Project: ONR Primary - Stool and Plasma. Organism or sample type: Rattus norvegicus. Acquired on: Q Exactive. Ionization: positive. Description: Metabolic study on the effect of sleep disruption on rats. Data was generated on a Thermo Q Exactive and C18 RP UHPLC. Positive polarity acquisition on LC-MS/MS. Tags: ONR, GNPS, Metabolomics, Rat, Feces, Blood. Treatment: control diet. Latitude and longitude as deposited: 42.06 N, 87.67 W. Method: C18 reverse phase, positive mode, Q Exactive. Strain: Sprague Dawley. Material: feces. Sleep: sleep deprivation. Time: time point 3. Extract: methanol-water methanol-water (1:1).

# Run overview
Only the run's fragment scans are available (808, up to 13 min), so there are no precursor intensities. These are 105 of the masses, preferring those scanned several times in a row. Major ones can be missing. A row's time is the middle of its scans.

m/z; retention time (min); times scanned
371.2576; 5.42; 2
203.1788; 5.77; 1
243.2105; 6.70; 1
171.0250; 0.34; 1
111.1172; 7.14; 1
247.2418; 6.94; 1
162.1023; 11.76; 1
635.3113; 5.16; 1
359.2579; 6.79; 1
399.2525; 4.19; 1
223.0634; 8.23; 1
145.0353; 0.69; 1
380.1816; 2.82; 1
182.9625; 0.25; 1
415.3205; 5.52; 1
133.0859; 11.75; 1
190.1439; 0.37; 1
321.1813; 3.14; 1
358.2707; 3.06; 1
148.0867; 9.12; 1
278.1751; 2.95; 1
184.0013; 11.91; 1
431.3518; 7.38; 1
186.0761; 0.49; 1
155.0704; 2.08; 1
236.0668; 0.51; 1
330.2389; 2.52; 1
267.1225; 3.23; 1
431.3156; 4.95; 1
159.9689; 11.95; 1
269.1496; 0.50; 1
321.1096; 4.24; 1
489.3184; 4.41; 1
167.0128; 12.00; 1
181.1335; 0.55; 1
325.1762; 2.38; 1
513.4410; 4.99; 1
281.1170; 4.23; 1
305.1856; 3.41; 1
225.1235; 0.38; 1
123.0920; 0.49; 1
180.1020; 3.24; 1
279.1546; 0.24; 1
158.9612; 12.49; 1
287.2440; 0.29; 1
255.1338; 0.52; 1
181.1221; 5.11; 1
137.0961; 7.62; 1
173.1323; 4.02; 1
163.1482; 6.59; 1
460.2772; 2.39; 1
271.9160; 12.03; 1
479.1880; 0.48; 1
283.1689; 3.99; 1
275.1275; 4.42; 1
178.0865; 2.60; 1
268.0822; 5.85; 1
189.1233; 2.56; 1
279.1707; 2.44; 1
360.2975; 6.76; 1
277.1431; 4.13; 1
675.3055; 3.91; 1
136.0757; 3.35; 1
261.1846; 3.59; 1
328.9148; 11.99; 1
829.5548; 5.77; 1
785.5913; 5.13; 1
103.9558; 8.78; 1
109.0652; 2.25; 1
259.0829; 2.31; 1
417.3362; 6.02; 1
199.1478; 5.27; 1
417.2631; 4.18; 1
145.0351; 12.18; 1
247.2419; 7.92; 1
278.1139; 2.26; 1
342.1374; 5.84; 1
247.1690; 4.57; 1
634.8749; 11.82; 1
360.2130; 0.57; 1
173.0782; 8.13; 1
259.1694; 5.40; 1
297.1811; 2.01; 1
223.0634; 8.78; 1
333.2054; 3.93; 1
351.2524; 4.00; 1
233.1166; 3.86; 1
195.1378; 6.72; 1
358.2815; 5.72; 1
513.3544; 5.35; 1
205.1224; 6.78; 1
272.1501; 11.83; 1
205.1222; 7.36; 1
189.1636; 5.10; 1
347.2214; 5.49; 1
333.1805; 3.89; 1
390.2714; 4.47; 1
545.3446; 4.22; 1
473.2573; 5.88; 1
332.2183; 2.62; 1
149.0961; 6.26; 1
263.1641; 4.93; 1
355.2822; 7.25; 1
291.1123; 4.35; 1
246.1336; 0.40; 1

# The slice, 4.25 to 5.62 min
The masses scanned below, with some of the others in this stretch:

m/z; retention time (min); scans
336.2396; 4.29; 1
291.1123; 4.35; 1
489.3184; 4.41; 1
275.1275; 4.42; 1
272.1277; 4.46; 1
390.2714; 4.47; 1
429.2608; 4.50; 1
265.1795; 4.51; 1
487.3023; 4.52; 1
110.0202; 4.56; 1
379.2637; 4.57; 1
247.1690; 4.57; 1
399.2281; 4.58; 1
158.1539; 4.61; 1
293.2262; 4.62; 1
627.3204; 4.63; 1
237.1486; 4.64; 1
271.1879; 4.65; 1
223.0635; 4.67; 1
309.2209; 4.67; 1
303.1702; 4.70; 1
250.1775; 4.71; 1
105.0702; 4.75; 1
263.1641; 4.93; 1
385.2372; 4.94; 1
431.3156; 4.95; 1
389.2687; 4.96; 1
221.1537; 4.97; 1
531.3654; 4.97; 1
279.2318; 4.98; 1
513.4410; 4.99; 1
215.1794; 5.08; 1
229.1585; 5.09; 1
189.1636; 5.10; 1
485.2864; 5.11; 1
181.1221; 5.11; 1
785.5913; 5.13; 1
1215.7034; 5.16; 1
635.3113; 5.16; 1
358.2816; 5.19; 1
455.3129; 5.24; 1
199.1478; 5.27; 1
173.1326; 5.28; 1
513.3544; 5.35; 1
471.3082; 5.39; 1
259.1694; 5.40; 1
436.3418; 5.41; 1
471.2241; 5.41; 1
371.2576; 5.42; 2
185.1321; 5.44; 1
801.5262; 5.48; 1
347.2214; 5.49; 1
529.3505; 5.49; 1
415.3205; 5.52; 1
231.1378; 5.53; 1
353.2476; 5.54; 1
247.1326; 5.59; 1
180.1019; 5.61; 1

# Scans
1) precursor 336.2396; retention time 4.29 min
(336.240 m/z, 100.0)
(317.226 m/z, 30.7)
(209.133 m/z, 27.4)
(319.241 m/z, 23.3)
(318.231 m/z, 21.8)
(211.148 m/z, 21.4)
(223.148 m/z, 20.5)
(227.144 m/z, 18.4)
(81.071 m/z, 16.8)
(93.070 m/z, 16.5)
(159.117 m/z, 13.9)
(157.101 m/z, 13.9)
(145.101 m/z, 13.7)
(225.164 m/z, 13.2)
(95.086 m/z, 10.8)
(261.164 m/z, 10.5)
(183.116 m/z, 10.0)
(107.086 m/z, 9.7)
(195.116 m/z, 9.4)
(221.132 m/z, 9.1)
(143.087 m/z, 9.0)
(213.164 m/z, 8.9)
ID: Neutral losses: H2O to 318.231. Composition C24H31O+; not identified further. The selected precursor is its M+1 isotope peak. (p = 0.90)

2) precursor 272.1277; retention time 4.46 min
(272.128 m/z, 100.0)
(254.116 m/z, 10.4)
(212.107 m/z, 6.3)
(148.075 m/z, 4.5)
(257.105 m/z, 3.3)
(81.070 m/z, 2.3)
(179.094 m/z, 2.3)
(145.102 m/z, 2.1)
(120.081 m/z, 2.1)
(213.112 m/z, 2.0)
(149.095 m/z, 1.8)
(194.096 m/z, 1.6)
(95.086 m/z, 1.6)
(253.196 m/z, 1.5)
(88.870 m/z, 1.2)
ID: Neutral losses: C2H4O2 to 212.107. C16H18NO3+; most likely C16H17NO3 as [M+H]+. No structure assigned. (p = 0.88)

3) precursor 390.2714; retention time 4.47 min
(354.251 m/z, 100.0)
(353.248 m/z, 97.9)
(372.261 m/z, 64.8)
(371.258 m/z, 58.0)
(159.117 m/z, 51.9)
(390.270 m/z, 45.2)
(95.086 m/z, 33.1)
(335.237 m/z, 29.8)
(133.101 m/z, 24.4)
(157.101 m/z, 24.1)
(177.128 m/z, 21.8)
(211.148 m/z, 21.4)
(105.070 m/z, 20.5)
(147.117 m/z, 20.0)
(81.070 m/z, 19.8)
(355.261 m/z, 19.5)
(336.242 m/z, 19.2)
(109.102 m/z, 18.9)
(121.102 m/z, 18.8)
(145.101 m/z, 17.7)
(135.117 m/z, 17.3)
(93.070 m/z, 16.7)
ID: Neutral losses: H2O to 372.261, 2 H2O to 354.251. Composition C24H37O4+; not identified further. (p = 0.93) Likely class: Steroids and steroid derivatives. The selected precursor is its M+1 isotope peak.

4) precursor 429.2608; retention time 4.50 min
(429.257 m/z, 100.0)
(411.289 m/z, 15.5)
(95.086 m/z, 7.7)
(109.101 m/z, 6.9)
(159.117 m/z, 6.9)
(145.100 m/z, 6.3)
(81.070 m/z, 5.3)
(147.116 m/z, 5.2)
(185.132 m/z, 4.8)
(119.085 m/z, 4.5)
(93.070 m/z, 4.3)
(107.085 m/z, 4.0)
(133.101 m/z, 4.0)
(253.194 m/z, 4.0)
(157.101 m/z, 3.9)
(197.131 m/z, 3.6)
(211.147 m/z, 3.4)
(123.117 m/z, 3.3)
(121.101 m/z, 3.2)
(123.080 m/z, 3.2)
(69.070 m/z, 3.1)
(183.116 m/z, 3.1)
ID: Fragments with one fitting formula: 159.117 C12H15+, 109.101 C8H13+, 95.086 C7H11+, 93.070 C7H9+, 81.070 C6H9+.

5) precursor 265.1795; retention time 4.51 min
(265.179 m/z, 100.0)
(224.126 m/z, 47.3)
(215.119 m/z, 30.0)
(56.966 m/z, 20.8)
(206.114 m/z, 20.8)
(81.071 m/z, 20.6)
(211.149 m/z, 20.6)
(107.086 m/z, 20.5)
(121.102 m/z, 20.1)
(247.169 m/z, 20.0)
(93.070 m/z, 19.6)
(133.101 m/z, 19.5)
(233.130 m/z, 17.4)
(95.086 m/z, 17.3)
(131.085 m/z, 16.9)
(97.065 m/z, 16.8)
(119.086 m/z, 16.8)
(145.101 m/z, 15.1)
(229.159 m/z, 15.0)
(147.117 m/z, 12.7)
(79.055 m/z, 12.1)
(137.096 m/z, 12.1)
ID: Neutral losses: H2O to 247.169, 2 H2O to 229.159, 3 H2O to 211.149. Fragments with one fitting formula: 133.101 C10H13+, 121.102 C9H13+, 107.086 C8H11+, 93.070 C7H9+, 81.071 C6H9+.

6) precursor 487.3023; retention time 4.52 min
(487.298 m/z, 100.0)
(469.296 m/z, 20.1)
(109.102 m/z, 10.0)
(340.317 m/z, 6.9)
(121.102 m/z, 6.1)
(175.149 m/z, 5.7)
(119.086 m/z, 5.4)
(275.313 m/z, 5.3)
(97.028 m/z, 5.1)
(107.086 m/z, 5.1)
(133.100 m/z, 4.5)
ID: Fragments with one fitting formula: 121.102 C9H13+, 119.086 C9H11+, 109.102 C8H13+, 107.086 C8H11+.

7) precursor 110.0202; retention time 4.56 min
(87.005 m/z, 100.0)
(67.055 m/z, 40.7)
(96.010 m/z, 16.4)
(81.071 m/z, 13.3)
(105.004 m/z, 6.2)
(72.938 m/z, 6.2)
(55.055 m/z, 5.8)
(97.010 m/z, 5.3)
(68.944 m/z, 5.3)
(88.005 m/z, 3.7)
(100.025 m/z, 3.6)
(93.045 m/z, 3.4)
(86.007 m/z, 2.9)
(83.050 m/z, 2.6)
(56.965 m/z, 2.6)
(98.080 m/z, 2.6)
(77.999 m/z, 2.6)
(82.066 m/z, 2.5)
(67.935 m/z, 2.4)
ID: Reads as inorganic or metal-containing ion. This scan alone may not settle the call. (p = 0.90)

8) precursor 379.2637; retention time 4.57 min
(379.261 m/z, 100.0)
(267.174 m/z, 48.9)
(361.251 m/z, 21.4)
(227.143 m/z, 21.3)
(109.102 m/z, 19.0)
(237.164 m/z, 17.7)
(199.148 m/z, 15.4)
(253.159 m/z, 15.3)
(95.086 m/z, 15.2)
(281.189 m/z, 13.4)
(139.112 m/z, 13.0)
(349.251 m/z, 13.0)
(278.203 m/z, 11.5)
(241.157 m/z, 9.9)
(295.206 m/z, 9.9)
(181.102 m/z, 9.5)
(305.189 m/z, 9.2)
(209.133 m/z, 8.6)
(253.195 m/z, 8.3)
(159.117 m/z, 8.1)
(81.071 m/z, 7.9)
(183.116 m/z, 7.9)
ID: Fragments with one fitting formula: 159.117 C12H15+, 109.102 C8H13+, 95.086 C7H11+, 81.071 C6H9+.

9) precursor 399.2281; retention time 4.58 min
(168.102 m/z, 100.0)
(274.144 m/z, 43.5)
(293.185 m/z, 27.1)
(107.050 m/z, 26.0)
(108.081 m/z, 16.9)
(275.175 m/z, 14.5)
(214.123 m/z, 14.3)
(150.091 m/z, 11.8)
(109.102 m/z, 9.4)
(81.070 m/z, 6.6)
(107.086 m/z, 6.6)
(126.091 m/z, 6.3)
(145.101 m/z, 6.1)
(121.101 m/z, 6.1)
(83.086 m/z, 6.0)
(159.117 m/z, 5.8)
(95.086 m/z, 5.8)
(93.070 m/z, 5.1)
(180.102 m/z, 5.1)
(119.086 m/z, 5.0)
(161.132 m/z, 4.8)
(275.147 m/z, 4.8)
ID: C23H31N2O4+; most likely C23H30N2O4 as [M+H]+. No structure assigned. (p = 0.81)

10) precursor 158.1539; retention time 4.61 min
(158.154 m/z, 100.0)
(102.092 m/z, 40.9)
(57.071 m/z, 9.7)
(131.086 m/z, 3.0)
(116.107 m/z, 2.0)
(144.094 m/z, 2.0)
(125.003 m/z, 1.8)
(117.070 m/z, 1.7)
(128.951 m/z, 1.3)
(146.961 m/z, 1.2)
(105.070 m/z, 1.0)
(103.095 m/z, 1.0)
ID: Neutral losses: C4H8 to 102.092. C9H20NO+; most likely C9H19NO as [M+H]+. No structure assigned. This scan alone may not settle the call. (p = 0.92)

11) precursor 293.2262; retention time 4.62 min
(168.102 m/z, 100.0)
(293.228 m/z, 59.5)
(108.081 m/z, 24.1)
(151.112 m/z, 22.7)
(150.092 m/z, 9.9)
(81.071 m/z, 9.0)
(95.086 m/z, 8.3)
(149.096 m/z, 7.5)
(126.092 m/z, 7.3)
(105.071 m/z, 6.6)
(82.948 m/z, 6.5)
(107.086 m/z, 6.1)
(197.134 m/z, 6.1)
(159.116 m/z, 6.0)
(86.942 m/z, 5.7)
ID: Best ion formula, uncertain: C22H29+. Another ion of the same compound would help confirm this. Much of the strong signal is not assigned to this ion.

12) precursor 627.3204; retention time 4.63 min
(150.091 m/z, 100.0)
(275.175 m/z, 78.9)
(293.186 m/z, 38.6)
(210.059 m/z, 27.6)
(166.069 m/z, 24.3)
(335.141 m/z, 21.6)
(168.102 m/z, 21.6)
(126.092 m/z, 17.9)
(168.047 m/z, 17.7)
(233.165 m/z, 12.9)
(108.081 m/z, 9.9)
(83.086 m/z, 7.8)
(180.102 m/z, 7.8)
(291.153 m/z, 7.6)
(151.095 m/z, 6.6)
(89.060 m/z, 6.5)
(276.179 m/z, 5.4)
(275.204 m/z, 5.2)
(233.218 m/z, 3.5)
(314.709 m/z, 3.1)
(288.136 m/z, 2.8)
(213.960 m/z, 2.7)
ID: Best ion formula, uncertain: C33H47N4O6S+. (p = 0.81)

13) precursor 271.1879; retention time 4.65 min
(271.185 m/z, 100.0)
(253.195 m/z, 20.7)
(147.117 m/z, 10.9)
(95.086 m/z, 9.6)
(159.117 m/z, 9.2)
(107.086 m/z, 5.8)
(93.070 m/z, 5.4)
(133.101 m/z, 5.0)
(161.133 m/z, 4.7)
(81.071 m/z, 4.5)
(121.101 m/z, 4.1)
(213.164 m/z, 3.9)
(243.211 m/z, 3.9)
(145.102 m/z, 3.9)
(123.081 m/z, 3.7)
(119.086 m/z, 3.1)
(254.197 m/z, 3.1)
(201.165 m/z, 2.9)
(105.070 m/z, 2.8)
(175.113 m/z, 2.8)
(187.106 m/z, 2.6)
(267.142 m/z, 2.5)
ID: Unknown.

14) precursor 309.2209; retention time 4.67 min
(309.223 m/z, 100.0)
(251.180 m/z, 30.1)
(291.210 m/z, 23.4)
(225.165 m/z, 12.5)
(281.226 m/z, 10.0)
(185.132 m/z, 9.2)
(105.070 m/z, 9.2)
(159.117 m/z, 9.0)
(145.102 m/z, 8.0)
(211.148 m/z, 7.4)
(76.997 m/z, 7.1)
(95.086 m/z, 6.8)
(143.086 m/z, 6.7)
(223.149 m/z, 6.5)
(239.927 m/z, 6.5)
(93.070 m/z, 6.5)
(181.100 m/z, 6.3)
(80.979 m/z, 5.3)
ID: Best ion formula, uncertain: C22H29O+. (p = 0.75).
Chance of each structure for C22H28O [M+H]+: C#CCC12CCC(=C)C=C1CCC1C3CCC(=O)C3(C)CCC12 10% | CC1CC=C2C3=C(CCC21C)C1(C)CCC(=O)C=C1C1(CC1)C3 8% | C=C1CCC2C3CC4CC5(C)C(=O)CCC5C5CC=C(C1)C23C45 6% | not listed 76%

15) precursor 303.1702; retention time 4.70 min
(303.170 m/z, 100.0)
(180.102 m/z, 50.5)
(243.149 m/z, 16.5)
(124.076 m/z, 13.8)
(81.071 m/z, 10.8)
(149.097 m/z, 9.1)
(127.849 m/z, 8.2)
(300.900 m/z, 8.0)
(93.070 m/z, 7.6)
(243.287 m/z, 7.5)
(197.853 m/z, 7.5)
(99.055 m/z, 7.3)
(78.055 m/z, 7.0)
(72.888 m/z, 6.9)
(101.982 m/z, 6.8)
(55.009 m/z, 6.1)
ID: Neutral losses: C2H4O2 to 243.149. C17H23N2O3+; most likely C17H22N2O3 as [M+H]+. No structure assigned. (p = 0.71)

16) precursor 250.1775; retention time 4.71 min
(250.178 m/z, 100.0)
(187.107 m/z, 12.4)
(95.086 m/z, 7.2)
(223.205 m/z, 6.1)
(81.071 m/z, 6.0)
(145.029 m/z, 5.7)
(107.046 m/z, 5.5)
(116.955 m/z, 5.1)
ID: Composition C13H25NNaO2+; not identified further. Another ion of the same compound would help confirm this.

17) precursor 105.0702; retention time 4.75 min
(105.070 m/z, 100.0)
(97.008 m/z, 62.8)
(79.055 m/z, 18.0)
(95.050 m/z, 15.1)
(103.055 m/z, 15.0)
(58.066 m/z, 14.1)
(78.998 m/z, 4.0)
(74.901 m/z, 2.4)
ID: Composition C8H9+; not identified further.

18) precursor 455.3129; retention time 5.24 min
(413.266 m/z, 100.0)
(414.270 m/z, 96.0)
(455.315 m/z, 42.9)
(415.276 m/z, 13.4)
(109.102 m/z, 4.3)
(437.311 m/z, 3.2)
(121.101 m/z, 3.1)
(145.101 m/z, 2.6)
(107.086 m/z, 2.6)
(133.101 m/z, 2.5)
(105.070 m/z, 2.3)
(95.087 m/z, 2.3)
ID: Neutral losses: C3H6 to 413.266. Best ion formula, uncertain: C27H44NaO4+.

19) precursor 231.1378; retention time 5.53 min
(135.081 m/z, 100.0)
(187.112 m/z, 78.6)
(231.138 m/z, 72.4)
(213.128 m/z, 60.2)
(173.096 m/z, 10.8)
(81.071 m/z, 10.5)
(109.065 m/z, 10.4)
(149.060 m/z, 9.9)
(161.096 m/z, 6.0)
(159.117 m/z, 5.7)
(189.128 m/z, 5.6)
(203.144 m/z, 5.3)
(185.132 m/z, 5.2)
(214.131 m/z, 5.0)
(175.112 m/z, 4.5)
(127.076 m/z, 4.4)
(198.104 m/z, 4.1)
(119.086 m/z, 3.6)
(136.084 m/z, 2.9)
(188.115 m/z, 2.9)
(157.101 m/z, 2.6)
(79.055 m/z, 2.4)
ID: Composition C15H19O2+; not identified further. (p = 1.00).
Chance of each structure for C15H20O3 [M+H-H2O]+: Cc1ccc2c(c1C)OC(C)(CCC(=O)O)CC2 16% | not listed 84%

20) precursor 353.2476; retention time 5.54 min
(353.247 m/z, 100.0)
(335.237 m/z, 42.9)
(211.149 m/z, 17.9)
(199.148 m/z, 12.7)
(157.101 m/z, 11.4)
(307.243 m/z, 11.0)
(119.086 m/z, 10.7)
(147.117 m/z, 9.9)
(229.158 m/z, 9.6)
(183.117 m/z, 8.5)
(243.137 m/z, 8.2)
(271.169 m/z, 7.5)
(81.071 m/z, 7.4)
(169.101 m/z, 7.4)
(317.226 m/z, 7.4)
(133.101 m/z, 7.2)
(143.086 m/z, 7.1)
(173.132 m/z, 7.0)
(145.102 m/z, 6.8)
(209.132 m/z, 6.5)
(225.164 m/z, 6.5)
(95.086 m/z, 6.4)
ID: Composition C24H33O2+; not identified further. (p = 1.00) Likely class: Steroids and steroid derivatives.

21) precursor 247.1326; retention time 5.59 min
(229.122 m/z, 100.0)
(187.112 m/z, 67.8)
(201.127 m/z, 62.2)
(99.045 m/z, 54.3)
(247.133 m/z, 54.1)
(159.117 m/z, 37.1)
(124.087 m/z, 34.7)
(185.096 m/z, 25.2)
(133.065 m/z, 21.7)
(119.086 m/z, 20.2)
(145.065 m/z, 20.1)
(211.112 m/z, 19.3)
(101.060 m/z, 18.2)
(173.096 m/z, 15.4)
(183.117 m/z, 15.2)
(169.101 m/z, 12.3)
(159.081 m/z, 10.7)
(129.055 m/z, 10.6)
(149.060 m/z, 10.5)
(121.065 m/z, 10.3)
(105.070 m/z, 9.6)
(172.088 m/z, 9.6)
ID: Assigned product ions: 229.122 C15H17O2+, 201.127 C14H17O+, 187.112 C13H15O+, 185.096 C13H13O+, 159.117 C12H15+, 99.045 C5H7O2+. Composition C15H19O3+; not identified further. (p = 1.00)

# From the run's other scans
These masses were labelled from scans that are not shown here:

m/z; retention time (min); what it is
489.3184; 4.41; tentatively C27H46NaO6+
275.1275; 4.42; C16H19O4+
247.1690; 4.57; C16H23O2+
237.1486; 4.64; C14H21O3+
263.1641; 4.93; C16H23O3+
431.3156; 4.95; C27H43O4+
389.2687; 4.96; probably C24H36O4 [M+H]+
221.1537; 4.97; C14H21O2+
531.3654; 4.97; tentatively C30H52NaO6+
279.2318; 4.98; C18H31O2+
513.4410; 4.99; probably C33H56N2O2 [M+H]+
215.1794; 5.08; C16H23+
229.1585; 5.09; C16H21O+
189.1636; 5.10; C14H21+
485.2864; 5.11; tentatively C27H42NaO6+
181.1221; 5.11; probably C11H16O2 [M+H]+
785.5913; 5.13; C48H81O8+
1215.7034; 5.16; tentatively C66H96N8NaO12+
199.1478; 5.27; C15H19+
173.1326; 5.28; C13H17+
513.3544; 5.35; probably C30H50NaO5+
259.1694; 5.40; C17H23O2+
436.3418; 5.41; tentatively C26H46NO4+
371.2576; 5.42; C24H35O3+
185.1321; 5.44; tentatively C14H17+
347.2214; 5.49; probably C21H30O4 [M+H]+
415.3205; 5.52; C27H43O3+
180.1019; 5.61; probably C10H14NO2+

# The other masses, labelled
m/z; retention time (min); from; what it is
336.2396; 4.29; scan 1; perhaps an isotope peak of C24H31O+
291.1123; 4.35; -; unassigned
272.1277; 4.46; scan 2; probably C16H17NO3 [M+H]+
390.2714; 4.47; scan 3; perhaps an isotope peak of C24H37O4+
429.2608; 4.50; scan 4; unassigned
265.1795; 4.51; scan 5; unassigned
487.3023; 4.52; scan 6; unassigned
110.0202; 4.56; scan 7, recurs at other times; probably an inorganic or metal-containing ion (perhaps background, or a peak's tail)
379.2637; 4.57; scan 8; unassigned
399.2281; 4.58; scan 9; probably C23H30N2O4 [M+H]+
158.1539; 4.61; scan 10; probably C9H19NO [M+H]+
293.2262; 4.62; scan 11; tentatively C22H29+ (the spectrum may be mixed)
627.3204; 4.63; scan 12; tentatively C33H47N4O6S+
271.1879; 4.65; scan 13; unassigned
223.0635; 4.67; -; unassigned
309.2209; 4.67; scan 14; tentatively C22H29O+
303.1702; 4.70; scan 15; probably C17H22N2O3 [M+H]+
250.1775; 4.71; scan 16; probably C13H25NNaO2+
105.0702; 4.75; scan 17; probably C8H9+
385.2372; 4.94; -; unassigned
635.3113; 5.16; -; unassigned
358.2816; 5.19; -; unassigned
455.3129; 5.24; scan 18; tentatively C27H44NaO4+
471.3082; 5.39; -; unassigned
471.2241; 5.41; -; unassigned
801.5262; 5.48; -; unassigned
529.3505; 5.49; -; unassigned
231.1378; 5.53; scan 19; C15H19O2+
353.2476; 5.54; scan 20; C24H33O2+
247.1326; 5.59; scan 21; C15H19O3+